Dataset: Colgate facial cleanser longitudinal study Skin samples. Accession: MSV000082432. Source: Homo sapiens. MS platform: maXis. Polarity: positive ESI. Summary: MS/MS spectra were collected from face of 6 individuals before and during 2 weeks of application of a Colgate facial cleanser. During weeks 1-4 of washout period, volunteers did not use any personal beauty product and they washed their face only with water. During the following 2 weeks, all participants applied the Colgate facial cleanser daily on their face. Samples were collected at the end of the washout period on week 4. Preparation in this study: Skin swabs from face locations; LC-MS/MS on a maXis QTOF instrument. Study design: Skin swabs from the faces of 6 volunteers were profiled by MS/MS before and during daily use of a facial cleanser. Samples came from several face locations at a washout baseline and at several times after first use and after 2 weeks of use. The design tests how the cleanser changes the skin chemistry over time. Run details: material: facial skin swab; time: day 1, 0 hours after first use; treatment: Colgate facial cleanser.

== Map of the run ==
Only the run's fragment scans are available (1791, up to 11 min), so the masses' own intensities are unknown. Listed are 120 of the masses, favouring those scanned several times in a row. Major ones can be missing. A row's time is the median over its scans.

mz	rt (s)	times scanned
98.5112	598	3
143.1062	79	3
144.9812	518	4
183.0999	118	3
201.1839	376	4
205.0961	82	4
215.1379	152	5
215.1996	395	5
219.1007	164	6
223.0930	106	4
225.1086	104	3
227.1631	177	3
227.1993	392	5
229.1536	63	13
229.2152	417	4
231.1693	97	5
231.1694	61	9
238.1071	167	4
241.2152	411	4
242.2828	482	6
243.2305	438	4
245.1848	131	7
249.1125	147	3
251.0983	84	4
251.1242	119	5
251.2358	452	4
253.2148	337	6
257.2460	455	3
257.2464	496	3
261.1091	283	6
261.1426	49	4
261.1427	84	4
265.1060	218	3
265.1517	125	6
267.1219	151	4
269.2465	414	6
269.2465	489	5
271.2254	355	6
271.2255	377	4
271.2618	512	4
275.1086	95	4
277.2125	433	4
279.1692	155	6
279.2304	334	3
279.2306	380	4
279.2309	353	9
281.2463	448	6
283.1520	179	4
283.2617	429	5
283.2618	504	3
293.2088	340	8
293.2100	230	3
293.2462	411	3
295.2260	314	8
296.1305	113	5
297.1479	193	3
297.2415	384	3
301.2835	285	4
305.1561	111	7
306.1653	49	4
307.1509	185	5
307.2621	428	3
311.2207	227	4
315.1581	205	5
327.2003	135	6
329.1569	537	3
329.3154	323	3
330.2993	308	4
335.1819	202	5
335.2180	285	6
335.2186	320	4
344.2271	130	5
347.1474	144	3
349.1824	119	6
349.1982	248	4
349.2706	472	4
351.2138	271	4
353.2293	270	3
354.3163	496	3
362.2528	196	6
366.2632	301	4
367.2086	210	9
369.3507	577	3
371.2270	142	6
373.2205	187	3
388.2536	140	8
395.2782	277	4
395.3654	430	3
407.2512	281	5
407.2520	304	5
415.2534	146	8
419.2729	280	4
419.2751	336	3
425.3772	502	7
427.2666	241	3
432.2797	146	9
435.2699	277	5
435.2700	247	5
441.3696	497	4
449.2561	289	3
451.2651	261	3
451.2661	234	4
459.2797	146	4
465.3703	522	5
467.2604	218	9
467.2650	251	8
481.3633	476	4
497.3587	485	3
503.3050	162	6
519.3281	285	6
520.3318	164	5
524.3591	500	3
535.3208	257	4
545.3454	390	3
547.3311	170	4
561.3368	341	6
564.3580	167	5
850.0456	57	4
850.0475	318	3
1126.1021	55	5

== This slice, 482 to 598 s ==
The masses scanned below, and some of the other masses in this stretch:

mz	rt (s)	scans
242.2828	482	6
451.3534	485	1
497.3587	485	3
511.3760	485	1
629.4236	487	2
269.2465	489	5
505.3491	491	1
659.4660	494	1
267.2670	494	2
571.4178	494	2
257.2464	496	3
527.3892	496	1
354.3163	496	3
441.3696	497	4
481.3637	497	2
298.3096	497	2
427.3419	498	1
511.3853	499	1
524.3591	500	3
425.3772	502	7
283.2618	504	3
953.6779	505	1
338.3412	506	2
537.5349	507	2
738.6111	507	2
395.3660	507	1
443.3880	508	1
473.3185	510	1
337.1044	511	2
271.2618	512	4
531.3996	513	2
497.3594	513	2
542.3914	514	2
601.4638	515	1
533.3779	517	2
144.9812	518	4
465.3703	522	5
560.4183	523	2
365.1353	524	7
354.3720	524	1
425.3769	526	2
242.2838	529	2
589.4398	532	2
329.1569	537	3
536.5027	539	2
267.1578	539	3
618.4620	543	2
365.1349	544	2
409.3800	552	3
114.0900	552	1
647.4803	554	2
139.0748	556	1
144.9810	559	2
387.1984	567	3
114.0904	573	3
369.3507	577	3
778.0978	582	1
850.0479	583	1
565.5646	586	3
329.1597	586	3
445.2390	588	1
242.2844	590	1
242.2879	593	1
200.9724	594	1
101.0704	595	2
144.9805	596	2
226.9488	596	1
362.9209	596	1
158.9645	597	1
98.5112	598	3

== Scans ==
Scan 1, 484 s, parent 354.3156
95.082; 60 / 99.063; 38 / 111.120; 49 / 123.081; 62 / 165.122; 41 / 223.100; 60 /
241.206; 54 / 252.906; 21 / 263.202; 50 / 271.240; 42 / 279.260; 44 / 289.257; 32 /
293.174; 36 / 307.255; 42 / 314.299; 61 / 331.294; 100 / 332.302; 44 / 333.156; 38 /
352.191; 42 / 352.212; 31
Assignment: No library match. No formula scored well. Low-mass fragments fit 123.081 C8H11O+.

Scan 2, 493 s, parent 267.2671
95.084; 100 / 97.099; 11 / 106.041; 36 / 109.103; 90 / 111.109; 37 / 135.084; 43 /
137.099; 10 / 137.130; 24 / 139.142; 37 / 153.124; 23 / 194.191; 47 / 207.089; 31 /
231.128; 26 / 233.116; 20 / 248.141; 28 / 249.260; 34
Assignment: Ion C18H35O+, likely [M+H]+ of C18H34O; structure open.

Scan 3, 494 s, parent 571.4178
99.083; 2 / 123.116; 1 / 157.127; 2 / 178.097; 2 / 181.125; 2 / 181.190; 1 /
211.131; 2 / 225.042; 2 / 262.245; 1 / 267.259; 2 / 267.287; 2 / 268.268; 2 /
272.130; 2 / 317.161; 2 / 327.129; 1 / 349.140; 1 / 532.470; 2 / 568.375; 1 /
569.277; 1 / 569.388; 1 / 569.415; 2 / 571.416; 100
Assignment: Ion formula probably C30H60NaO8+. Another ion of the same compound would help confirm this.

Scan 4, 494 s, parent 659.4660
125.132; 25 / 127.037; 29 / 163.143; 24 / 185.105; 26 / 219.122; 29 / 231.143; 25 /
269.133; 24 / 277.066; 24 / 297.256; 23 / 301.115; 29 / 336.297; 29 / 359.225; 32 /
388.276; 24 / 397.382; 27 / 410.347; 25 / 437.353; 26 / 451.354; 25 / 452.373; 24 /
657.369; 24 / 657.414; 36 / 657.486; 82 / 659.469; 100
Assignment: Ion formula probably C34H68NaO10+. Another ion of the same compound would help confirm this.

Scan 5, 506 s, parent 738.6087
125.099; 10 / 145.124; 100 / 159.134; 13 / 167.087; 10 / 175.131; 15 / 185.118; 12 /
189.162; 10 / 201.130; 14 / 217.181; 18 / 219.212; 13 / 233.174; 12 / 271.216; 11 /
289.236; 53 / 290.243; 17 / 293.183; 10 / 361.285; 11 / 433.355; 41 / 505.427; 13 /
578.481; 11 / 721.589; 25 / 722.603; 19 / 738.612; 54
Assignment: Ion formula probably C40H84NO10+. Another ion of the same compound would help confirm this.

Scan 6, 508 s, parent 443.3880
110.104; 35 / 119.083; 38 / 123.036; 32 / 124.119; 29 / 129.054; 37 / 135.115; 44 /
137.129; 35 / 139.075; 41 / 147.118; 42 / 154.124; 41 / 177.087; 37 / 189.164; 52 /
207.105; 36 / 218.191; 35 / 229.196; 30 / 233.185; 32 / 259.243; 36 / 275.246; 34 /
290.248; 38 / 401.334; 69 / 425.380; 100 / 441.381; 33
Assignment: Composition C30H51O2+; not identified further. Much of the strong signal is not assigned to this ion.

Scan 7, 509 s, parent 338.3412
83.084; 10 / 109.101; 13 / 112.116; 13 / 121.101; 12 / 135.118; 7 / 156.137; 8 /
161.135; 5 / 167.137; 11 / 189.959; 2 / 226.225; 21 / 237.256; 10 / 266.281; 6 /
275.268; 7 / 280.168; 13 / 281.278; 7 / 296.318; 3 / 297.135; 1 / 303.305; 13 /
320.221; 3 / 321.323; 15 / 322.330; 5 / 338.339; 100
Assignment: Composition C22H44NO+; not identified further. A better scan would help confirm this.

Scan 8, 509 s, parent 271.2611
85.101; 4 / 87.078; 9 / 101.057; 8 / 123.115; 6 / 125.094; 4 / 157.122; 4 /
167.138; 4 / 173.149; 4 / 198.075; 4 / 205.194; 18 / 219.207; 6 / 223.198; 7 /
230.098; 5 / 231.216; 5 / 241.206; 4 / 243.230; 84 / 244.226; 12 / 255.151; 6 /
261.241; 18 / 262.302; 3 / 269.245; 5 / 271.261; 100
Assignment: Tentatively Ethyl pentadecanoate, CCCCCCCCCCCCCCC(=O)OCC or a related isomer (C17H34O2, [M+H]+). Likely class: Fatty Acyls.
Peak assignments: 85.101: C6H13+ loss of C11H22O2 | 157.122: C9H17O2+ loss of C8H18 | 205.194: C15H25+ | 243.230: C15H31O2+ loss of C2H4 | 271.261: precursor

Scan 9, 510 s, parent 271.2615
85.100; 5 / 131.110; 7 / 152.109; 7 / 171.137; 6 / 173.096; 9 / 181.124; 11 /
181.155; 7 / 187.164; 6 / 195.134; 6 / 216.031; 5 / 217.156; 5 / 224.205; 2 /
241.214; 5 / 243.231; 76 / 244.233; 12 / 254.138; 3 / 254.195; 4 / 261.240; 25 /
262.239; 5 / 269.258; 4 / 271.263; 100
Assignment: Ion C17H35O2+, likely [M+H]+ of C17H34O2; structure open. Likely class: Fatty Acyls. A better scan would help confirm this.
Peak assignments: 85.100: C6H13+ loss of C11H22O2 | 171.137: C10H19O2+ loss of C7H16 | 241.214: C15H29O2+ loss of C2H6 | 243.231: C15H31O2+ loss of C2H4 | 271.263: precursor
Chance of each structure for C17H34O2 [M+H]+: Ethyl pentadecanoate, CCCCCCCCCCCCCCC(=O)OCC (0.35) | something else (0.65)

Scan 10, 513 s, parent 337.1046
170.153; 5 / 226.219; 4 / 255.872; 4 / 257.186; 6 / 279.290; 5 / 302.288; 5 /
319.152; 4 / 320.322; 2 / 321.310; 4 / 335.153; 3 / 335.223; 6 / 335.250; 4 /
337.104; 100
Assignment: Ion formula probably C18H18NaO5+. A better scan would help confirm this.

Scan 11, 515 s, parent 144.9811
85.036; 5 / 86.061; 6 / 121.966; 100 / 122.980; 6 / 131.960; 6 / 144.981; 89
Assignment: Reads as inorganic or metal-containing ion.

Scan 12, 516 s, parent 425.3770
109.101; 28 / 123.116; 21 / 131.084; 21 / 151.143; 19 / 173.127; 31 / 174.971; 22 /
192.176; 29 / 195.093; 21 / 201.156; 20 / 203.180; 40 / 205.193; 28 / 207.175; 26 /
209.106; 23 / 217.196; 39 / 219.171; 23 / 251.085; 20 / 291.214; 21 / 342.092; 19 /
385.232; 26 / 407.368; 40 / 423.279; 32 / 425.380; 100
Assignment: Composition C30H49O+; not identified further. Much of the strong signal is not assigned to this ion.

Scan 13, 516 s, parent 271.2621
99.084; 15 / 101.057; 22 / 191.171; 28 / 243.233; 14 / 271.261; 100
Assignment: Ion formula probably C17H35O2+.

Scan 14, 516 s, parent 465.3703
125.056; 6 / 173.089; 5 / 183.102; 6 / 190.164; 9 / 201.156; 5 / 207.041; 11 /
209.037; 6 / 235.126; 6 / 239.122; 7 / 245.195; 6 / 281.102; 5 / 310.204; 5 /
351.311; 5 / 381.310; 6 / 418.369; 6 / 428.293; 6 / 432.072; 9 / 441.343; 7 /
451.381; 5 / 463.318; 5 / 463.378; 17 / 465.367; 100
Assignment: Composition C30H50NaO2+; not identified further. Another ion of the same compound would help confirm this.

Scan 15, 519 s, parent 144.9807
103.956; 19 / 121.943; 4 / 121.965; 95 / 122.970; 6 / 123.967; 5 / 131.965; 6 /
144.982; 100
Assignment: Reads as inorganic or metal-containing ion.

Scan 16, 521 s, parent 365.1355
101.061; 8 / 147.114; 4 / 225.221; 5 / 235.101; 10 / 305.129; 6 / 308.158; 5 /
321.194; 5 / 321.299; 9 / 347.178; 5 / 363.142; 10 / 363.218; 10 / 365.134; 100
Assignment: Ion formula probably C20H22NaO5+. Another ion of the same compound would help confirm this.

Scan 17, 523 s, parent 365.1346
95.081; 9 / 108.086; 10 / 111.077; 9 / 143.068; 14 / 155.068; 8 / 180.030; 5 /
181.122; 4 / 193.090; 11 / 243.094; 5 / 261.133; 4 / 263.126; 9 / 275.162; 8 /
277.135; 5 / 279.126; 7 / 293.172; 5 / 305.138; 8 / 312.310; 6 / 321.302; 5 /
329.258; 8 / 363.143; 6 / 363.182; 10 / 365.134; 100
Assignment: Ion formula probably C20H22NaO5+. Another ion of the same compound would help confirm this.

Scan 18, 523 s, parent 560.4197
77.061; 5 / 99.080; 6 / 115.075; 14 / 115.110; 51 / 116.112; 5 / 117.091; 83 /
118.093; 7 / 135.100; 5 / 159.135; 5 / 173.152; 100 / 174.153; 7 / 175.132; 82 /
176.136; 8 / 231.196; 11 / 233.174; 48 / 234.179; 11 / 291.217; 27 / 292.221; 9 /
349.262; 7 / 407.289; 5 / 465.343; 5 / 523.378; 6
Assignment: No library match. No formula scored well. Low-mass fragments fit 135.100 C6H15O3+, 77.061 C3H9O2+.

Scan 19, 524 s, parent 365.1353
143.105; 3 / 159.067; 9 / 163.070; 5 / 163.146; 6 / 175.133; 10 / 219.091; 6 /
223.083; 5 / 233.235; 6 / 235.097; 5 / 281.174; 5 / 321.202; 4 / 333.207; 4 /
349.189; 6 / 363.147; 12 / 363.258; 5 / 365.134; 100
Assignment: Ion formula probably C20H22NaO5+. Another ion of the same compound would help confirm this.

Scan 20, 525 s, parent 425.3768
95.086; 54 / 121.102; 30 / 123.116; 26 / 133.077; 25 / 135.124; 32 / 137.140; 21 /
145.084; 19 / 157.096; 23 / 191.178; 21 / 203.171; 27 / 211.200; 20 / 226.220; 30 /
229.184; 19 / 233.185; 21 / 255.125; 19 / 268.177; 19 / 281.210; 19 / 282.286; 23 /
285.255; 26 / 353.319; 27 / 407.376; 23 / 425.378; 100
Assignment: Ion formula probably C30H49O+. Much of the strong signal is not assigned to this ion.

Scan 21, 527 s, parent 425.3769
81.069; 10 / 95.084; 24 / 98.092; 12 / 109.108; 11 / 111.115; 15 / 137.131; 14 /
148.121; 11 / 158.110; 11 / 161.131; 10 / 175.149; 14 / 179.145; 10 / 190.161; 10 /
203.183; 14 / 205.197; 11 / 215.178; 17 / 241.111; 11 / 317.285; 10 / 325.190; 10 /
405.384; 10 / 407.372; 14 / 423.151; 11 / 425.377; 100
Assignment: Ion formula probably C30H49O+.

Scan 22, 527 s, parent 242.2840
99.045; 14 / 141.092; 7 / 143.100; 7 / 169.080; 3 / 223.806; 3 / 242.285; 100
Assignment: Composition C16H36N+; not identified further.

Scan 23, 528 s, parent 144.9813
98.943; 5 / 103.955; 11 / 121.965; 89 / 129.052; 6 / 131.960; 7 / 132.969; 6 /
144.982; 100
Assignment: Reads as inorganic or metal-containing ion.

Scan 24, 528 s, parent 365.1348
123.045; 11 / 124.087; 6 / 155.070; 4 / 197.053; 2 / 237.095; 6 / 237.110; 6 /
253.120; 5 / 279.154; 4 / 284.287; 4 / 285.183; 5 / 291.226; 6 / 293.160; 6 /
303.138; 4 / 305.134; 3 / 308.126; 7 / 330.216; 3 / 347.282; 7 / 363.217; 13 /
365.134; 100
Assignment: Composition C20H22NaO5+; not identified further. Another ion of the same compound would help confirm this.

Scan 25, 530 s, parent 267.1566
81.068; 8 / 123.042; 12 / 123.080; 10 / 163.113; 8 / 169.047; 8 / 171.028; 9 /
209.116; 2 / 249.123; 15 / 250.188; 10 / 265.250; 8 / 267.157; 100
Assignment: Ion formula probably C15H23O4+. A better scan would help confirm this.

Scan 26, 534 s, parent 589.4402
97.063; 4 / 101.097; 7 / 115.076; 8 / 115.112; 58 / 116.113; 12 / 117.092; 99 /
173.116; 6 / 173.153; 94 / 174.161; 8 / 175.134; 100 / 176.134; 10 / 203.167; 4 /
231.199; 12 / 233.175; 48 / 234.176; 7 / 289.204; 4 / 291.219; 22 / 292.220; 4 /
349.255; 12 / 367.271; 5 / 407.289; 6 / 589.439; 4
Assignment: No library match. Ranked ion formulas (unconfirmed): C31H61N2O8+, score 0.11. Low-mass fragments fit 174.161 C8H20N3O+, 117.092 C6H13O2+, 115.076 C6H11O2+, 101.097 C6H13O+.

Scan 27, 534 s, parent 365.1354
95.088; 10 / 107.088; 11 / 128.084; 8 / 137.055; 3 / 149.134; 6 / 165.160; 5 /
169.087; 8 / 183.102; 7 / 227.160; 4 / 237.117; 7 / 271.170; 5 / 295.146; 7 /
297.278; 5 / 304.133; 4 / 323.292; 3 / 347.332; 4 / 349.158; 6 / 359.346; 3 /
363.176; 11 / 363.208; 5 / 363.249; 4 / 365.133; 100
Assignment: Ion formula probably C20H22NaO5+. A better scan would help confirm this.

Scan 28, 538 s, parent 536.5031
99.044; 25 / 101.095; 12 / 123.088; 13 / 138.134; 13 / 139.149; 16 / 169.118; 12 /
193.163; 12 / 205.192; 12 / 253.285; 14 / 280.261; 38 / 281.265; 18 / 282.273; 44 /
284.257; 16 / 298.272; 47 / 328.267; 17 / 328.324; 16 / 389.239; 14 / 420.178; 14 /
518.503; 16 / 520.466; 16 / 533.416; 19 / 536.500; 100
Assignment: Ion formula probably C34H66NO3+.

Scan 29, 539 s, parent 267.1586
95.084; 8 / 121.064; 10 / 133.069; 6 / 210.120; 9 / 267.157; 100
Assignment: Ion C15H23O4+, likely [M+H]+ of C15H22O4; structure open.
Peak assignments: 95.084: C7H11+ loss of C8H12O4 | 121.064: C8H9O+ loss of C7H14O3 | 267.157: precursor
Chance of each structure for C15H22O4 [M+H]+: COc1ccc(CC(C)C(O)(C(=O)O)C(C)C)cc1 (0.10) | 4-hydroxy-2-[(4-methoxyphenyl)methyl]-4-methylhexanoic acid, CCC(C)(O)CC(Cc1ccc(OC)cc1)C(=O)O (0.05) | Strobilactone a, CC1(C)CCCC2(C)C1C(O)C=C1COC(=O)C12O (0.05) | 2-hydroxy-2-[1-(4-methoxyphenyl)propan-2-yl]pentanoic acid, CCCC(O)(C(=O)O)C(C)Cc1ccc(OC)cc1 (0.04) | something else (0.76)

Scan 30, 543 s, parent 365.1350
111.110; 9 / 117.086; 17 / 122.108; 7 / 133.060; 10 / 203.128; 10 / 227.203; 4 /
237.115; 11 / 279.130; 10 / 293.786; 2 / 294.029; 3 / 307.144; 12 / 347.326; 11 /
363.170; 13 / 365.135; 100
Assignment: Ion formula probably C20H22NaO5+. A better scan would help confirm this.

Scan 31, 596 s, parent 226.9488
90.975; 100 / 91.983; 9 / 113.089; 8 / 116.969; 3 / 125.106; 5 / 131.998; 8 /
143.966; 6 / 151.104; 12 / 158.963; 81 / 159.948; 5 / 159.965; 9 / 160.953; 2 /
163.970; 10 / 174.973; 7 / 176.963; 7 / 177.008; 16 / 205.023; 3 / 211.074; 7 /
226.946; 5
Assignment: Reads as salt cluster ion.

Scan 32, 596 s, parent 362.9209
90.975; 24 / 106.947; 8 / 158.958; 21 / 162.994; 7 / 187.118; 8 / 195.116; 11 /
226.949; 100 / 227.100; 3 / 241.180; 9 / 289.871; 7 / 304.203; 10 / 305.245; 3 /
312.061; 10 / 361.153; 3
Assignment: Reads as inorganic or metal-containing ion. A better scan would help confirm this.

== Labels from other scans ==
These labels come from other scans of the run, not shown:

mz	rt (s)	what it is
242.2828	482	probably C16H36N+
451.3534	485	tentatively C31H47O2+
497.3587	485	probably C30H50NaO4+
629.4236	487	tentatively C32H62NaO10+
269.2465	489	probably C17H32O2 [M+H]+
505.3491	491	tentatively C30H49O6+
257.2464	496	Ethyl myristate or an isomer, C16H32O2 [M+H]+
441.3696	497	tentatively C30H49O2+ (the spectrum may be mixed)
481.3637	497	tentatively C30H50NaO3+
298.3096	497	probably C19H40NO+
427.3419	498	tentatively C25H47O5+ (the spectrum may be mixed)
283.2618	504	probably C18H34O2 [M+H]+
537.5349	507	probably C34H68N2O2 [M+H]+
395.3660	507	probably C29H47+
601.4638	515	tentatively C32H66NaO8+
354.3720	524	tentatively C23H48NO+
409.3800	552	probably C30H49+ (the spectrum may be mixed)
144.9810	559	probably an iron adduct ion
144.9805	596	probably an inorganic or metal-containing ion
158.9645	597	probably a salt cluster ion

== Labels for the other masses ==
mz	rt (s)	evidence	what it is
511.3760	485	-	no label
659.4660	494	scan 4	tentatively C34H68NaO10+
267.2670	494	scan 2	probably C18H34O [M+H]+
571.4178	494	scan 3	tentatively C30H60NaO8+
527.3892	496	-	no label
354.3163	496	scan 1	no label
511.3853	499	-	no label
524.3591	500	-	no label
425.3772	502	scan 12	probably C30H49O+ (the spectrum may be mixed)
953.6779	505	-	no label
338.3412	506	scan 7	probably C22H44NO+
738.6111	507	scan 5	tentatively C40H84NO10+
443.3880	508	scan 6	probably C30H51O2+ (the spectrum may be mixed)
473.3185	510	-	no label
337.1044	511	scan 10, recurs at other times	tentatively C18H18NaO5+ (perhaps background, or a peak's tail)
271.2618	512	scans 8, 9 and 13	tentatively Ethyl pentadecanoate or an isomer, C17H34O2 [M+H]+
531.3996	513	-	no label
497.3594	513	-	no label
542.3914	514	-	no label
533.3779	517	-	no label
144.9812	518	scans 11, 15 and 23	probably an inorganic or metal-containing ion
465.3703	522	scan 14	probably C30H50NaO2+
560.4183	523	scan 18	no label
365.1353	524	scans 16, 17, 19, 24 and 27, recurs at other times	tentatively C20H22NaO5+ (perhaps background, or a peak's tail)
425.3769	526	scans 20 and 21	tentatively C30H49O+ (the spectrum may be mixed)
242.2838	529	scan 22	probably C16H36N+
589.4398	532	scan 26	no label
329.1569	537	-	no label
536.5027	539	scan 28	tentatively C34H66NO3+
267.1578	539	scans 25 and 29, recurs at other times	probably C15H22O4 [M+H]+ (perhaps background, or a peak's tail)
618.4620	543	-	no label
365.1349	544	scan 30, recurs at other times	tentatively C20H22NaO5+ (perhaps background, or a peak's tail)
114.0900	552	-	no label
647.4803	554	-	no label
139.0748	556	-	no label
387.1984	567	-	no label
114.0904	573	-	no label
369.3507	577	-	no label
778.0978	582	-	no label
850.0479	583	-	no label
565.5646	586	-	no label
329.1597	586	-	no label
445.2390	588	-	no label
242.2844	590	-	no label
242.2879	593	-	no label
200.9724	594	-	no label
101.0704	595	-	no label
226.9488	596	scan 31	probably a salt cluster ion
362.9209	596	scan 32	probably an inorganic or metal-containing ion
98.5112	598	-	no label